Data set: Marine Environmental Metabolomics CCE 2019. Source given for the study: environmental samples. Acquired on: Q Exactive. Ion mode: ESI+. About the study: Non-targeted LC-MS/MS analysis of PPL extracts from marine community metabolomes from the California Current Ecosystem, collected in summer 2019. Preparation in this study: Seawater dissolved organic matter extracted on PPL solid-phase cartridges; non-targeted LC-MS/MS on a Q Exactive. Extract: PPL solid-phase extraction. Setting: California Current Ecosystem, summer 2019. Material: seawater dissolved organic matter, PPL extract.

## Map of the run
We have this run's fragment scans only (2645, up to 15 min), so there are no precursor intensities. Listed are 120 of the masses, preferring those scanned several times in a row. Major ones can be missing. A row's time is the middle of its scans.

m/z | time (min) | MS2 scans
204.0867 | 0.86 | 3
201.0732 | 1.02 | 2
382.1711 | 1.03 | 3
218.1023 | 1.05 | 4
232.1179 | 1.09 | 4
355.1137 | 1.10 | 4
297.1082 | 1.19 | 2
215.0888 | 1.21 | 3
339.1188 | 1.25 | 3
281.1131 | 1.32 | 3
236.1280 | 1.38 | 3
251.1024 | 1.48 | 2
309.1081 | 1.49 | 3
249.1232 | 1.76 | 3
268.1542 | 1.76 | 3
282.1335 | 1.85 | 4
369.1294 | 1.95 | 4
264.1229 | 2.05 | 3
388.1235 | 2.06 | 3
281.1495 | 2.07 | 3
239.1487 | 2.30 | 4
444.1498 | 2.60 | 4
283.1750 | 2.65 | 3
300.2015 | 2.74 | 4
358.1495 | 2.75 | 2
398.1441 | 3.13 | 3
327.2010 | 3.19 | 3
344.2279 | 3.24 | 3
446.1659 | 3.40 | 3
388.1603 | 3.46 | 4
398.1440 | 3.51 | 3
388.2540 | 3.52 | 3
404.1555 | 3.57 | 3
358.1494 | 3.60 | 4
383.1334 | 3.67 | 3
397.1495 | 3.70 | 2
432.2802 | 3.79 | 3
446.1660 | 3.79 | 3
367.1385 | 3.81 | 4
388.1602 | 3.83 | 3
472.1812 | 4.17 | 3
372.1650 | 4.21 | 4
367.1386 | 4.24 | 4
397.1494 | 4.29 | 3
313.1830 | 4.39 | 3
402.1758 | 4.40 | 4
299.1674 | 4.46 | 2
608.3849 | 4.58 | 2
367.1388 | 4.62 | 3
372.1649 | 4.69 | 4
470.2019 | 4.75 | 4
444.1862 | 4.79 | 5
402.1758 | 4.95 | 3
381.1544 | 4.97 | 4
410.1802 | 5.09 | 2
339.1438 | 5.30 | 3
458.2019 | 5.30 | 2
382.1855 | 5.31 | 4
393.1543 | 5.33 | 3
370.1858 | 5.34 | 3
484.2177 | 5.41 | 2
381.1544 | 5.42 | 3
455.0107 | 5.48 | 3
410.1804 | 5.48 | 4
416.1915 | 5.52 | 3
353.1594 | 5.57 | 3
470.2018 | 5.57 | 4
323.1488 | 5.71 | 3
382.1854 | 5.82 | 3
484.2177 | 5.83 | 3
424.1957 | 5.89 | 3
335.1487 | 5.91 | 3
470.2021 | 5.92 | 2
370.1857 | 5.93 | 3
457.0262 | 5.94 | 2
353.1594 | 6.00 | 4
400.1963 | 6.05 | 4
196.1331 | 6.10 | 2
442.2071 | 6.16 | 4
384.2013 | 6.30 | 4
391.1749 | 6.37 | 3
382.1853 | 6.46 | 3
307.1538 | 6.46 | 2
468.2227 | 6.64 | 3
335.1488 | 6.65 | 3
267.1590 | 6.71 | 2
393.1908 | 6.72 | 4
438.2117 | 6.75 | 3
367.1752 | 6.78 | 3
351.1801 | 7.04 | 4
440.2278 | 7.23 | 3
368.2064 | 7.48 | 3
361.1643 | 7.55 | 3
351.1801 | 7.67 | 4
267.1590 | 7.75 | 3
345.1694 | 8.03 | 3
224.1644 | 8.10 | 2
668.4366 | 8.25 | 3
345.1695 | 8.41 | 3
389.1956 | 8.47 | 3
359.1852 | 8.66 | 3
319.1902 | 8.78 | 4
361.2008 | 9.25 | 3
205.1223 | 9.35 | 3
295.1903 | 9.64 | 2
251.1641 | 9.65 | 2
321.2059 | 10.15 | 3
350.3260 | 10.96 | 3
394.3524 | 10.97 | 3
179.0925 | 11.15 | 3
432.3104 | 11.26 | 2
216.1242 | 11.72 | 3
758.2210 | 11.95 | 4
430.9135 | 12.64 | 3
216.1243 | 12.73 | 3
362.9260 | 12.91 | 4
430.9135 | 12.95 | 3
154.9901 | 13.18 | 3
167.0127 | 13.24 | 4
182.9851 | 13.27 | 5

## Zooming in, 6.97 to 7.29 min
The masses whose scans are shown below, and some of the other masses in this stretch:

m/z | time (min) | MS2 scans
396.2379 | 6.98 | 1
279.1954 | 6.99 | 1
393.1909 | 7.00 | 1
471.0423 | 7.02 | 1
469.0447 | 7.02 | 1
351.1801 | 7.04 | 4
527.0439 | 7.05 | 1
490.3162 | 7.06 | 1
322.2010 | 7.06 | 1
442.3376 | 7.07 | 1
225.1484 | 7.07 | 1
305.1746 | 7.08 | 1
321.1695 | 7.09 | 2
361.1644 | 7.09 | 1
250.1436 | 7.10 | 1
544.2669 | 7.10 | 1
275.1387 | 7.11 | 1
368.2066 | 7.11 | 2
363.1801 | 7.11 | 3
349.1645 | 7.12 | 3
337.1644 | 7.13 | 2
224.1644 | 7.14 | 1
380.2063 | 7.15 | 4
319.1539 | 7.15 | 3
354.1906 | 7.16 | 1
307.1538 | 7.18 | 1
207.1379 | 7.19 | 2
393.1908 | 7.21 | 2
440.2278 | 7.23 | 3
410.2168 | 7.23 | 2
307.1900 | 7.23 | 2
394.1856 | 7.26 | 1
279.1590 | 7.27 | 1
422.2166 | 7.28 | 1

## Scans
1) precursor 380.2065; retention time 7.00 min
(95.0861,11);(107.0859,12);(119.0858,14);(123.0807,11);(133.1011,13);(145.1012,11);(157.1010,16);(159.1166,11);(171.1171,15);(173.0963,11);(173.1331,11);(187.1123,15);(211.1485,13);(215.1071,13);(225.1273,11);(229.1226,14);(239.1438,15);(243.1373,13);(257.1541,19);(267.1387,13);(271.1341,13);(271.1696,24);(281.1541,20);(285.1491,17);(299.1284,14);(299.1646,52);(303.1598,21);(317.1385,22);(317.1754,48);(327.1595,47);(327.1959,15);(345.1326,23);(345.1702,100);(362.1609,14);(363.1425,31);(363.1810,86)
Likely formula C20H26O6 ([M+NH4]+, ion C20H30NO6+).
Annotated peaks: 95.0861 = C7H11+; 107.0859 = C8H11+; 119.0858 = C9H11+; 123.0807 = C8H11O+; 171.1171 = C13H15+; 173.1331 = C13H17+; 187.1123 = C13H15O+; 211.1485 = C16H19+; 215.1071 = C14H15O2+; 229.1226 = C15H17O2+; 239.1438 = C17H19O+; 257.1541 = C17H21O2+; 267.1387 = C18H19O2+; 271.1341 = C17H19O3+; 271.1696 = C18H23O2+; 281.1541 = C19H21O2+; 285.1491 = C18H21O3+; 299.1284 = C18H19O4+; 299.1646 = C19H23O3+; 303.1598 = C18H23O4+ (C2H7NO2 lost); 317.1385 = C18H21O5+; 317.1754 = C19H25O4+ (CH5NO2 lost); 327.1595 = C20H23O4+ (2 H2O + NH3 lost); 345.1702 = C20H25O5+ (H2O + NH3 lost); 363.1810 = C20H27O6+ (NH3 lost)

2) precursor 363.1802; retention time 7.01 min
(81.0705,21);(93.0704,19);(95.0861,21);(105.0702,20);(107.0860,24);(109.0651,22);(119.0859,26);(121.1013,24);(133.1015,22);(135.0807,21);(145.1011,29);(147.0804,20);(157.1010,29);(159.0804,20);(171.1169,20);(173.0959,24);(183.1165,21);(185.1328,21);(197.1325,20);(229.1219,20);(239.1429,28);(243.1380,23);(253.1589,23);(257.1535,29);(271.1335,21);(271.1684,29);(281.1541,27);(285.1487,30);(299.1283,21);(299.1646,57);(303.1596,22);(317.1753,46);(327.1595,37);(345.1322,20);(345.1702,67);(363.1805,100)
Composition C20H27O6+; not identified further.
Annotated peaks: 81.0705 = C6H9+; 93.0704 = C7H9+; 95.0861 = C7H11+; 105.0702 = C8H9+; 107.0860 = C8H11+; 109.0651 = C7H9O+; 119.0859 = C9H11+; 147.0804 = C10H11O+; 159.0804 = C11H11O+; 171.1169 = C13H15+; 183.1165 = C14H15+; 185.1328 = C14H17+; 197.1325 = C15H17+; 229.1219 = C15H17O2+; 239.1429 = C17H19O+; 243.1380 = C16H19O2+; 253.1589 = C18H21O+; 257.1535 = C17H21O2+; 271.1335 = C17H19O3+ (C3H8O3 lost); 281.1541 = C19H21O2+; 285.1487 = C18H21O3+ (C2H6O3 lost); 299.1283 = C18H19O4+; 299.1646 = C19H23O3+ (CH2O2 + H2O lost); 303.1596 = C18H23O4+ (C2H4O2 lost); 317.1753 = C19H25O4+ (CH2O2 lost); 327.1595 = C20H23O4+ (2 H2O lost); 345.1702 = C20H25O5+ (H2O lost); 363.1805 = C20H27O6+ precursor

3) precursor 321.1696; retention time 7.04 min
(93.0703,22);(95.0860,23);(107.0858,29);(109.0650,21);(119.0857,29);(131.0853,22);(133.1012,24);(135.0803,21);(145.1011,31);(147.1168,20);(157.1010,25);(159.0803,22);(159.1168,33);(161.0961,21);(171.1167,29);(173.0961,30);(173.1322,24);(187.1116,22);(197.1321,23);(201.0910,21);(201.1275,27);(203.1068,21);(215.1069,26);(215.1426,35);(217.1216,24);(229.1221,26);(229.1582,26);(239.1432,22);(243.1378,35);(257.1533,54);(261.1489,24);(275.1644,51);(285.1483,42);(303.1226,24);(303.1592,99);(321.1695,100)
Likely formula C18H24O5 ([M+H]+, ion C18H25O5+).
Annotated peaks: 93.0703 = C7H9+; 95.0860 = C7H11+; 107.0858 = C8H11+; 109.0650 = C7H9O+; 119.0857 = C9H11+; 131.0853 = C10H11+; 147.1168 = C11H15+; 159.0803 = C11H11O+; 171.1167 = C13H15+; 173.1322 = C13H17+; 187.1116 = C13H15O+; 197.1321 = C15H17+; 201.0910 = C13H13O2+; 201.1275 = C14H17O+; 203.1068 = C13H15O2+; 215.1069 = C14H15O2+; 215.1426 = C15H19O+; 229.1221 = C15H17O2+ (C3H8O3 lost); 239.1432 = C17H19O+; 243.1378 = C16H19O2+ (C2H6O3 lost); 257.1533 = C17H21O2+ (CH2O2 + H2O lost); 261.1489 = C16H21O3+ (C2H4O2 lost); 275.1644 = C17H23O3+ (CH2O2 lost); 285.1483 = C18H21O3+ (2 H2O lost); 303.1592 = C18H23O4+ (H2O lost); 321.1695 = C18H25O5+ precursor

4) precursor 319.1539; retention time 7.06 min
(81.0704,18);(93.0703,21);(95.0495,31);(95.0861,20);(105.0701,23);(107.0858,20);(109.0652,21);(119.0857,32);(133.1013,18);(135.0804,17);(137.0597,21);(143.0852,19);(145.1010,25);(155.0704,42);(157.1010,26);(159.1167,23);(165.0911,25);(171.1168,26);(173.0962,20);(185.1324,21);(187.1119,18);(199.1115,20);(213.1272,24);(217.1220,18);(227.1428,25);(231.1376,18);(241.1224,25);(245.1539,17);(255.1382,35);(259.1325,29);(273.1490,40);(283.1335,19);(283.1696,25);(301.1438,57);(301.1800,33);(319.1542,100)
Composition C18H23O5+; not identified further.
Annotated peaks: 81.0704 = C6H9+; 93.0703 = C7H9+; 95.0495 = C6H7O+; 95.0861 = C7H11+; 105.0701 = C8H9+; 107.0858 = C8H11+; 109.0652 = C7H9O+; 119.0857 = C9H11+; 137.0597 = C8H9O2+; 143.0852 = C11H11+; 155.0704 = C8H11O3+; 165.0911 = C10H13O2+; 171.1168 = C13H15+; 185.1324 = C14H17+; 187.1119 = C13H15O+; 199.1115 = C14H15O+; 213.1272 = C15H17O+; 217.1220 = C14H17O2+; 227.1428 = C16H19O+ (C2H4O4 lost); 231.1376 = C15H19O2+ (C3H4O3 lost); 241.1224 = C16H17O2+ (C2H6O3 lost); 245.1539 = C16H21O2+ (C2H2O3 lost); 255.1382 = C17H19O2+ (CH2O2 + H2O lost); 273.1490 = C17H21O3+ (CH2O2 lost); 283.1335 = C18H19O3+ (2 H2O lost); 301.1438 = C18H21O4+ (H2O lost); 319.1542 = C18H23O5+ precursor

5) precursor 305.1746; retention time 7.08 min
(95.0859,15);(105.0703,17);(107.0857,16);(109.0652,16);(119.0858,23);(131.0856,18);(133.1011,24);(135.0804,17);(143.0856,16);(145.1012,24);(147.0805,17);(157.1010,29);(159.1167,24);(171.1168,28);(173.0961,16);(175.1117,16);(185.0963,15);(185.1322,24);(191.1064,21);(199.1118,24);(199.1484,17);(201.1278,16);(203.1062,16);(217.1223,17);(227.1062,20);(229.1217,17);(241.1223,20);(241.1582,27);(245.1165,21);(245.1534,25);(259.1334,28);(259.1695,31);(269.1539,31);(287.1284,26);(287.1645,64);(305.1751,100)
Composition C18H25O4+; not identified further.
Annotated peaks: 95.0859 = C7H11+; 105.0703 = C8H9+; 107.0857 = C8H11+; 109.0652 = C7H9O+; 119.0858 = C9H11+; 131.0856 = C10H11+; 143.0856 = C11H11+; 147.0805 = C10H11O+; 171.1168 = C13H15+; 175.1117 = C12H15O+; 185.0963 = C13H13O+; 185.1322 = C14H17+; 191.1064 = C12H15O2+; 199.1118 = C14H15O+; 199.1484 = C15H19+; 201.1278 = C14H17O+; 217.1223 = C14H17O2+ (C4H8O2 lost); 241.1223 = C16H17O2+; 245.1534 = C16H21O2+ (C2H4O2 lost); 259.1334 = C16H19O3+ (C2H6O lost); 259.1695 = C17H23O2+ (CH2O2 lost); 269.1539 = C18H21O2+ (2 H2O lost); 287.1645 = C18H23O3+ (H2O lost); 305.1751 = C18H25O4+ precursor

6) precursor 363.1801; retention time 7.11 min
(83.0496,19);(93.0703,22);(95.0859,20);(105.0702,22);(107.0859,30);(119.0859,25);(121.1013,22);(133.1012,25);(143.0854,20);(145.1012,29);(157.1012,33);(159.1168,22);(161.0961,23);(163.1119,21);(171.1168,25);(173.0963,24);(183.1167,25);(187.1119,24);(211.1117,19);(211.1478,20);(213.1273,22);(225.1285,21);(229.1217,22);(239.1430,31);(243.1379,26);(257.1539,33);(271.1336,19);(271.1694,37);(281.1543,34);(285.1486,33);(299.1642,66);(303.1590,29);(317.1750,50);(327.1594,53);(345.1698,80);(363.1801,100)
Composition C20H27O6+; not identified further.
Annotated peaks: 83.0496 = C5H7O+; 93.0703 = C7H9+; 95.0859 = C7H11+; 105.0702 = C8H9+; 107.0859 = C8H11+; 119.0859 = C9H11+; 143.0854 = C11H11+; 163.1119 = C11H15O+; 171.1168 = C13H15+; 183.1167 = C14H15+; 187.1119 = C13H15O+; 211.1117 = C15H15O+; 211.1478 = C16H19+; 213.1273 = C15H17O+; 225.1285 = C16H17O+; 239.1430 = C17H19O+; 243.1379 = C16H19O2+; 257.1539 = C17H21O2+; 271.1336 = C17H19O3+ (C3H8O3 lost); 271.1694 = C18H23O2+ (C2H4O4 lost); 281.1543 = C19H21O2+; 285.1486 = C18H21O3+ (C2H6O3 lost); 299.1642 = C19H23O3+ (CH2O2 + H2O lost); 303.1590 = C18H23O4+ (C2H4O2 lost); 317.1750 = C19H25O4+ (CH2O2 lost); 327.1594 = C20H23O4+ (2 H2O lost); 345.1698 = C20H25O5+ (H2O lost); 363.1801 = C20H27O6+ precursor

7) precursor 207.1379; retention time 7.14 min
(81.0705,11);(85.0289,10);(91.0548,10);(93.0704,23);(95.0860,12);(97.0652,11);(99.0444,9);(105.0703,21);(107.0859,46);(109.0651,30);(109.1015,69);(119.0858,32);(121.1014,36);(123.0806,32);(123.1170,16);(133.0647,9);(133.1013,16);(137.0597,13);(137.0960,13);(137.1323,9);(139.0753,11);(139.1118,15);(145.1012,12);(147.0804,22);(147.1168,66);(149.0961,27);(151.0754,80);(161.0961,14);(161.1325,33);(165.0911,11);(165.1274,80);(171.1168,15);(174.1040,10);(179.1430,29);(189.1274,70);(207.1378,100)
Composition C13H19O2+; not identified further.
Annotated peaks: 81.0705 = C6H9+; 85.0289 = C4H5O2+; 91.0548 = C7H7+; 93.0704 = C7H9+; 95.0860 = C7H11+; 97.0652 = C6H9O+; 99.0444 = C5H7O2+; 105.0703 = C8H9+; 107.0859 = C8H11+; 109.0651 = C7H9O+ (C6H10O lost); 109.1015 = C8H13+ (C5H6O2 lost); 119.0858 = C9H11+ (C4H8O2 lost); 123.0806 = C8H11O+ (C5H8O lost); 123.1170 = C9H15+ (C4H4O2 lost); 133.0647 = C9H9O+ (C4H10O lost); 137.0597 = C8H9O2+ (C5H10 lost); 137.0960 = C9H13O+ (C4H6O lost); 137.1323 = C10H17+ (C3H2O2 lost); 139.0753 = C8H11O2+ (C5H8 lost); 139.1118 = C9H15O+ (C4H4O lost); 147.0804 = C10H11O+ (C3H8O lost); 147.1168 = C11H15+ (C2H4O2 lost); 149.0961 = C10H13O+ (C3H6O lost); 151.0754 = C9H11O2+ (C4H8 lost); 161.1325 = C12H17+ (CH2O2 lost); 165.0911 = C10H13O2+ (C3H6 lost); 165.1274 = C11H17O+ (C2H2O lost); 171.1168 = C13H15+ (2 H2O lost); 174.1040 = C12H14O+•; 179.1430 = C12H19O+ (CO lost); 189.1274 = C13H17O+ (H2O lost); 207.1378 = C13H19O2+ precursor

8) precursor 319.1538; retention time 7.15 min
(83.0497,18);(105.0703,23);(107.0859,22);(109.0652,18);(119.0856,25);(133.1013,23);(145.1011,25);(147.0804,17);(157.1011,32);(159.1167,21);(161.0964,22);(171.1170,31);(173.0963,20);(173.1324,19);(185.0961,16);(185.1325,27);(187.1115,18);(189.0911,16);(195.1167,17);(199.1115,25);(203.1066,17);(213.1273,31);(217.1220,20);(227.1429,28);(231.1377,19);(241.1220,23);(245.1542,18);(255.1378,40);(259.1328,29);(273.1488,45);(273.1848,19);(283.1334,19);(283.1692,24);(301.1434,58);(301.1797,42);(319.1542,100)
Composition C18H23O5+; not identified further. May be an in-source fragment.
Annotated peaks: 83.0497 = C5H7O+; 105.0703 = C8H9+; 107.0859 = C8H11+; 109.0652 = C7H9O+; 119.0856 = C9H11+; 147.0804 = C10H11O+; 171.1170 = C13H15+; 173.1324 = C13H17+; 185.0961 = C13H13O+; 185.1325 = C14H17+; 187.1115 = C13H15O+; 189.0911 = C12H13O2+; 195.1167 = C15H15+; 199.1115 = C14H15O+; 203.1066 = C13H15O2+; 213.1273 = C15H17O+; 217.1220 = C14H17O2+; 227.1429 = C16H19O+ (C2H4O4 lost); 231.1377 = C15H19O2+ (C3H4O3 lost); 241.1220 = C16H17O2+ (C2H6O3 lost); 245.1542 = C16H21O2+ (C2H2O3 lost); 255.1378 = C17H19O2+ (CH2O2 + H2O lost); 259.1328 = C16H19O3+ (C2H4O2 lost); 273.1488 = C17H21O3+ (CH2O2 lost); 283.1334 = C18H19O3+ (2 H2O lost); 301.1434 = C18H21O4+ (H2O lost); 319.1542 = C18H23O5+ precursor

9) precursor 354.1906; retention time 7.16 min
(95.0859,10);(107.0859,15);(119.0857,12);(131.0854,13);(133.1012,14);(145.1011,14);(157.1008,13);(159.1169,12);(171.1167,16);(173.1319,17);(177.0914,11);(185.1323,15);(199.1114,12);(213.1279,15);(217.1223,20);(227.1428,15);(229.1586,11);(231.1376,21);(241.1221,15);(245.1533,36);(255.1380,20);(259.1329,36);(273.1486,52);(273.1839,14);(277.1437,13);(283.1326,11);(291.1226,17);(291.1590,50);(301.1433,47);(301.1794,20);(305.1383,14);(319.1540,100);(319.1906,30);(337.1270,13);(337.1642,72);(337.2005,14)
Likely formula C18H24O6 ([M+NH4]+, ion C18H28NO6+).
Annotated peaks: 95.0859 = C7H11+; 107.0859 = C8H11+; 119.0857 = C9H11+; 131.0854 = C10H11+; 171.1167 = C13H15+; 177.0914 = C11H13O2+; 185.1323 = C14H17+; 213.1279 = C15H17O+; 217.1223 = C14H17O2+; 227.1428 = C16H19O+; 229.1586 = C16H21O+; 231.1376 = C15H19O2+; 241.1221 = C16H17O2+; 245.1533 = C16H21O2+; 255.1380 = C17H19O2+; 259.1329 = C16H19O3+; 273.1486 = C17H21O3+; 277.1437 = C16H21O4+ (C2H7NO2 lost); 283.1326 = C18H19O3+; 291.1226 = C16H19O5+; 291.1590 = C17H23O4+ (CH5NO2 lost); 301.1433 = C18H21O4+ (2 H2O + NH3 lost); 305.1383 = C17H21O5+; 319.1540 = C18H23O5+ (H2O + NH3 lost)

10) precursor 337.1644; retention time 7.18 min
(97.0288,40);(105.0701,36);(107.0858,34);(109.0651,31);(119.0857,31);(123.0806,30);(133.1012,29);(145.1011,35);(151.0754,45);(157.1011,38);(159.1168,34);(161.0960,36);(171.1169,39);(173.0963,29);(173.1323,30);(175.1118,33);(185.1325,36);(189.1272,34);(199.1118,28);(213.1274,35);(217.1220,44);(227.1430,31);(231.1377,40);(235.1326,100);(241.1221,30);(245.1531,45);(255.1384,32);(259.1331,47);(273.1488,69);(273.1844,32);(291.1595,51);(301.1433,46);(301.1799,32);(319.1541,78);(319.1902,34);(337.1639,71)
Composition C18H25O6+; not identified further.
Annotated peaks: 97.0288 = C5H5O2+; 105.0701 = C8H9+; 107.0858 = C8H11+; 109.0651 = C7H9O+; 119.0857 = C9H11+; 123.0806 = C8H11O+; 151.0754 = C9H11O2+; 171.1169 = C13H15+; 173.1323 = C13H17+; 175.1118 = C12H15O+; 185.1325 = C14H17+; 189.1272 = C13H17O+; 199.1118 = C14H15O+; 213.1274 = C15H17O+; 217.1220 = C14H17O2+; 227.1430 = C16H19O+; 231.1377 = C15H19O2+; 235.1326 = C14H19O3+; 241.1221 = C16H17O2+; 255.1384 = C17H19O2+; 259.1331 = C16H19O3+ (C2H6O3 lost); 273.1488 = C17H21O3+ (CH2O2 + H2O lost); 291.1595 = C17H23O4+ (CH2O2 lost); 301.1433 = C18H21O4+ (2 H2O lost); 319.1541 = C18H23O5+ (H2O lost); 337.1639 = C18H25O6+ precursor

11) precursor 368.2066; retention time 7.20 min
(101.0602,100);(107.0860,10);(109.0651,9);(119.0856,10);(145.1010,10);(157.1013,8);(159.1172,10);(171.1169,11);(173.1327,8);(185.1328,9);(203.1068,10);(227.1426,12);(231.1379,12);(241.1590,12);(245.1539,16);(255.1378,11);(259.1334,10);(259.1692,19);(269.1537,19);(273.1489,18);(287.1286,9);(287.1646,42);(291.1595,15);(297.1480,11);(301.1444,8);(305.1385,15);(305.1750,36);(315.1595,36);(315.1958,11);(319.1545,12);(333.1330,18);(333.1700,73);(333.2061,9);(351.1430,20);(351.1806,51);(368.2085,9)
Likely formula C19H26O6 ([M+NH4]+, ion C19H30NO6+).
Annotated peaks: 101.0602 = C5H9O2+; 107.0860 = C8H11+; 109.0651 = C7H9O+; 119.0856 = C9H11+; 171.1169 = C13H15+; 173.1327 = C13H17+; 185.1328 = C14H17+; 203.1068 = C13H15O2+; 227.1426 = C16H19O+; 231.1379 = C15H19O2+; 241.1590 = C17H21O+; 245.1539 = C16H21O2+; 255.1378 = C17H19O2+; 259.1334 = C16H19O3+; 259.1692 = C17H23O2+; 269.1537 = C18H21O2+; 273.1489 = C17H21O3+; 287.1286 = C17H19O4+; 287.1646 = C18H23O3+; 291.1595 = C17H23O4+ (C2H7NO2 lost); 301.1444 = C18H21O4+; 305.1385 = C17H21O5+; 305.1750 = C18H25O4+ (CH5NO2 lost); 315.1595 = C19H23O4+ (2 H2O + NH3 lost); 319.1545 = C18H23O5+; 333.1700 = C19H25O5+ (H2O + NH3 lost); 351.1806 = C19H27O6+ (NH3 lost); 368.2085 = C19H30NO6+ precursor

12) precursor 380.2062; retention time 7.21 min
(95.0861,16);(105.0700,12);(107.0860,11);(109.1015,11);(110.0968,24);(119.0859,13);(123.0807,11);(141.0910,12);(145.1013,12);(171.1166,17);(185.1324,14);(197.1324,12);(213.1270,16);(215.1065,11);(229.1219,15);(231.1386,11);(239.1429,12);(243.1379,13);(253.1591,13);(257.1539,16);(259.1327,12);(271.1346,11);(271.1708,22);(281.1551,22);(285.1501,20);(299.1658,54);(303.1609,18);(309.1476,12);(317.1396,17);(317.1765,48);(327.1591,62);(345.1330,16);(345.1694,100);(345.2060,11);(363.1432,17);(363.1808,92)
Composition C20H30NO6+; not identified further.
Annotated peaks: 95.0861 = C7H11+; 105.0700 = C8H9+; 107.0860 = C8H11+; 109.1015 = C8H13+; 119.0859 = C9H11+; 123.0807 = C8H11O+; 141.0910 = C8H13O2+; 171.1166 = C13H15+; 185.1324 = C14H17+; 197.1324 = C15H17+; 213.1270 = C15H17O+; 215.1065 = C14H15O2+; 229.1219 = C15H17O2+; 231.1386 = C15H19O2+; 239.1429 = C17H19O+; 243.1379 = C16H19O2+; 253.1591 = C18H21O+; 257.1539 = C17H21O2+; 259.1327 = C16H19O3+; 271.1708 = C18H23O2+; 281.1551 = C19H21O2+; 285.1501 = C18H21O3+; 299.1658 = C19H23O3+; 317.1396 = C18H21O5+; 317.1765 = C19H25O4+ (CH5NO2 lost); 327.1591 = C20H23O4+ (2 H2O + NH3 lost); 363.1808 = C20H27O6+ (NH3 lost)

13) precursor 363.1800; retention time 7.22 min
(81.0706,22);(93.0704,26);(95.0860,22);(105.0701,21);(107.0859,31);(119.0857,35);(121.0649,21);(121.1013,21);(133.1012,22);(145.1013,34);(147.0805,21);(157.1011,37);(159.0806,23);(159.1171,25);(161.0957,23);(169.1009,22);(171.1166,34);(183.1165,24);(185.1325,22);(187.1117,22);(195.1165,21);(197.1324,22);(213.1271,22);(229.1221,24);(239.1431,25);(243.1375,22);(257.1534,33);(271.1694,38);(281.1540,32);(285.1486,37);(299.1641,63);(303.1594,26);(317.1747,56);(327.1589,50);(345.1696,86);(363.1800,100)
Composition C20H27O6+; not identified further.
Annotated peaks: 81.0706 = C6H9+; 93.0704 = C7H9+; 95.0860 = C7H11+; 105.0701 = C8H9+; 107.0859 = C8H11+; 119.0857 = C9H11+; 121.0649 = C8H9O+; 147.0805 = C10H11O+; 159.0806 = C11H11O+; 169.1009 = C13H13+; 171.1166 = C13H15+; 183.1165 = C14H15+; 185.1325 = C14H17+; 187.1117 = C13H15O+; 195.1165 = C15H15+; 197.1324 = C15H17+; 213.1271 = C15H17O+; 229.1221 = C15H17O2+; 239.1431 = C17H19O+; 257.1534 = C17H21O2+; 271.1694 = C18H23O2+ (C2H4O4 lost); 281.1540 = C19H21O2+; 285.1486 = C18H21O3+ (C2H6O3 lost); 299.1641 = C19H23O3+ (CH2O2 + H2O lost); 303.1594 = C18H23O4+ (C2H4O2 lost); 317.1747 = C19H25O4+ (CH2O2 lost); 345.1696 = C20H25O5+ (H2O lost); 363.1800 = C20H27O6+ precursor

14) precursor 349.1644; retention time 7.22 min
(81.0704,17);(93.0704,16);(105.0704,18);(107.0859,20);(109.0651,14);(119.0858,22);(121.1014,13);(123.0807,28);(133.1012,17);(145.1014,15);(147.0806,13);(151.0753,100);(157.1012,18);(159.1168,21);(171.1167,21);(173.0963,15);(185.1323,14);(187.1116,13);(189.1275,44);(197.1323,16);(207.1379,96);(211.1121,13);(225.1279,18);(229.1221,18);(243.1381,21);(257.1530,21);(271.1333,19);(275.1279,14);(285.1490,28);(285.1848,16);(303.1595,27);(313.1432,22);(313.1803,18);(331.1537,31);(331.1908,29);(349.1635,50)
Composition C19H25O6+; not identified further.
Annotated peaks: 81.0704 = C6H9+; 93.0704 = C7H9+; 105.0704 = C8H9+; 107.0859 = C8H11+; 109.0651 = C7H9O+; 119.0858 = C9H11+; 123.0807 = C8H11O+; 147.0806 = C10H11O+; 151.0753 = C9H11O2+; 171.1167 = C13H15+; 185.1323 = C14H17+; 187.1116 = C13H15O+; 189.1275 = C13H17O+; 197.1323 = C15H17+; 207.1379 = C13H19O2+; 211.1121 = C15H15O+; 225.1279 = C16H17O+; 229.1221 = C15H17O2+; 243.1381 = C16H19O2+; 271.1333 = C17H19O3+ (C2H6O3 lost); 275.1279 = C16H19O4+ (C3H6O2 lost); 285.1490 = C18H21O3+ (CH2O2 + H2O lost); 303.1595 = C18H23O4+ (CH2O2 lost); 349.1635 = C19H25O6+ precursor

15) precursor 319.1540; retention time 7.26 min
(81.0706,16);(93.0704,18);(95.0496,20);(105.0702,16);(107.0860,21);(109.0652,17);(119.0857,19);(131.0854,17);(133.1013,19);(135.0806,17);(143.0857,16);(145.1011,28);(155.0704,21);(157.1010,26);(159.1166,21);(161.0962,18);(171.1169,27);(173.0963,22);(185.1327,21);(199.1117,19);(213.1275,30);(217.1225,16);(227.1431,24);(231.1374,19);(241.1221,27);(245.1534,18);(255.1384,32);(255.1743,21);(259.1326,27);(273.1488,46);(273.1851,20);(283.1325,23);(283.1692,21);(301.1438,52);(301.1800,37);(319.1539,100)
Composition C18H23O5+; not identified further.
Annotated peaks: 81.0706 = C6H9+; 93.0704 = C7H9+; 95.0496 = C6H7O+; 105.0702 = C8H9+; 107.0860 = C8H11+; 109.0652 = C7H9O+; 119.0857 = C9H11+; 131.0854 = C10H11+; 143.0857 = C11H11+; 155.0704 = C8H11O3+; 171.1169 = C13H15+; 185.1327 = C14H17+; 199.1117 = C14H15O+; 213.1275 = C15H17O+; 217.1225 = C14H17O2+; 227.1431 = C16H19O+ (C2H4O4 lost); 241.1221 = C16H17O2+ (C2H6O3 lost); 245.1534 = C16H21O2+ (C2H2O3 lost); 255.1384 = C17H19O2+ (CH2O2 + H2O lost); 259.1326 = C16H19O3+ (C2H4O2 lost); 273.1488 = C17H21O3+ (CH2O2 lost); 301.1438 = C18H21O4+ (H2O lost); 319.1539 = C18H23O5+ precursor

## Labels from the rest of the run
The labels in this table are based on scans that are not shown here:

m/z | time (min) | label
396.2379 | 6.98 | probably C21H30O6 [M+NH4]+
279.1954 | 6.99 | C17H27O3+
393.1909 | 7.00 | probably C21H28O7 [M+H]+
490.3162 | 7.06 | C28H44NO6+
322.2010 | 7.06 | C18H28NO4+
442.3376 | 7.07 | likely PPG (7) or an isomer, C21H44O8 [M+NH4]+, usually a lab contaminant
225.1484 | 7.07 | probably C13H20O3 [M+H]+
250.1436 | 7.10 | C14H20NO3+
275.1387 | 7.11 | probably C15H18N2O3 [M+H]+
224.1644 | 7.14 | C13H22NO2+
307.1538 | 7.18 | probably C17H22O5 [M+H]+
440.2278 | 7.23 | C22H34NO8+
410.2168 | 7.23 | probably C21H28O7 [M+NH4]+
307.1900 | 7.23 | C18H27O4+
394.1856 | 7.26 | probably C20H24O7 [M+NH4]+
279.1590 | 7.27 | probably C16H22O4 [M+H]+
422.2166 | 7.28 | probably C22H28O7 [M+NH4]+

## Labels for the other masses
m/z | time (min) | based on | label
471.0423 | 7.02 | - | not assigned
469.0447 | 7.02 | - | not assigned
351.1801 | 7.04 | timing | probably [M+H]+ of the molecule that gives 368.2066 (C19H26O6)
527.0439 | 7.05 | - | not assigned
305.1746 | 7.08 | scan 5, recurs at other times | C18H25O4+ (perhaps background, or a peak's tail)
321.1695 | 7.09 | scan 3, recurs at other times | probably C18H24O5 [M+H]+ (perhaps background, or a peak's tail)
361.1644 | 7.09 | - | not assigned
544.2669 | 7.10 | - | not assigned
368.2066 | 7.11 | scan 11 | probably C19H26O6 [M+NH4]+
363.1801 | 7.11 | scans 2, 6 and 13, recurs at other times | C20H27O6+ (perhaps background, or a peak's tail)
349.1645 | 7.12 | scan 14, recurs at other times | C19H25O6+ (perhaps background, or a peak's tail)
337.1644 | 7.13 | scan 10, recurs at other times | C18H25O6+ (perhaps background, or a peak's tail)
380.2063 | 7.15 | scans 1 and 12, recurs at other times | probably C20H26O6 [M+NH4]+ (perhaps background, or a peak's tail)
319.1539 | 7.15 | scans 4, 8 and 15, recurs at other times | C18H23O5+ (perhaps background, or a peak's tail)
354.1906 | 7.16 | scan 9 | probably C18H24O6 [M+NH4]+
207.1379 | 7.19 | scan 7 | C13H19O2+
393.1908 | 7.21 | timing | probably [M+H]+ of the molecule that gives 410.2168 (C21H28O7)

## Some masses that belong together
- At 7.11 min, 2 masses probably come from one molecule, C19H26O6: 368.2066 [M+NH4]+ and 351.1801 [M+H]+.
- At 7.23 min, 2 masses probably come from one molecule, C21H28O7: 410.2168 [M+NH4]+ and 393.1908 [M+H]+.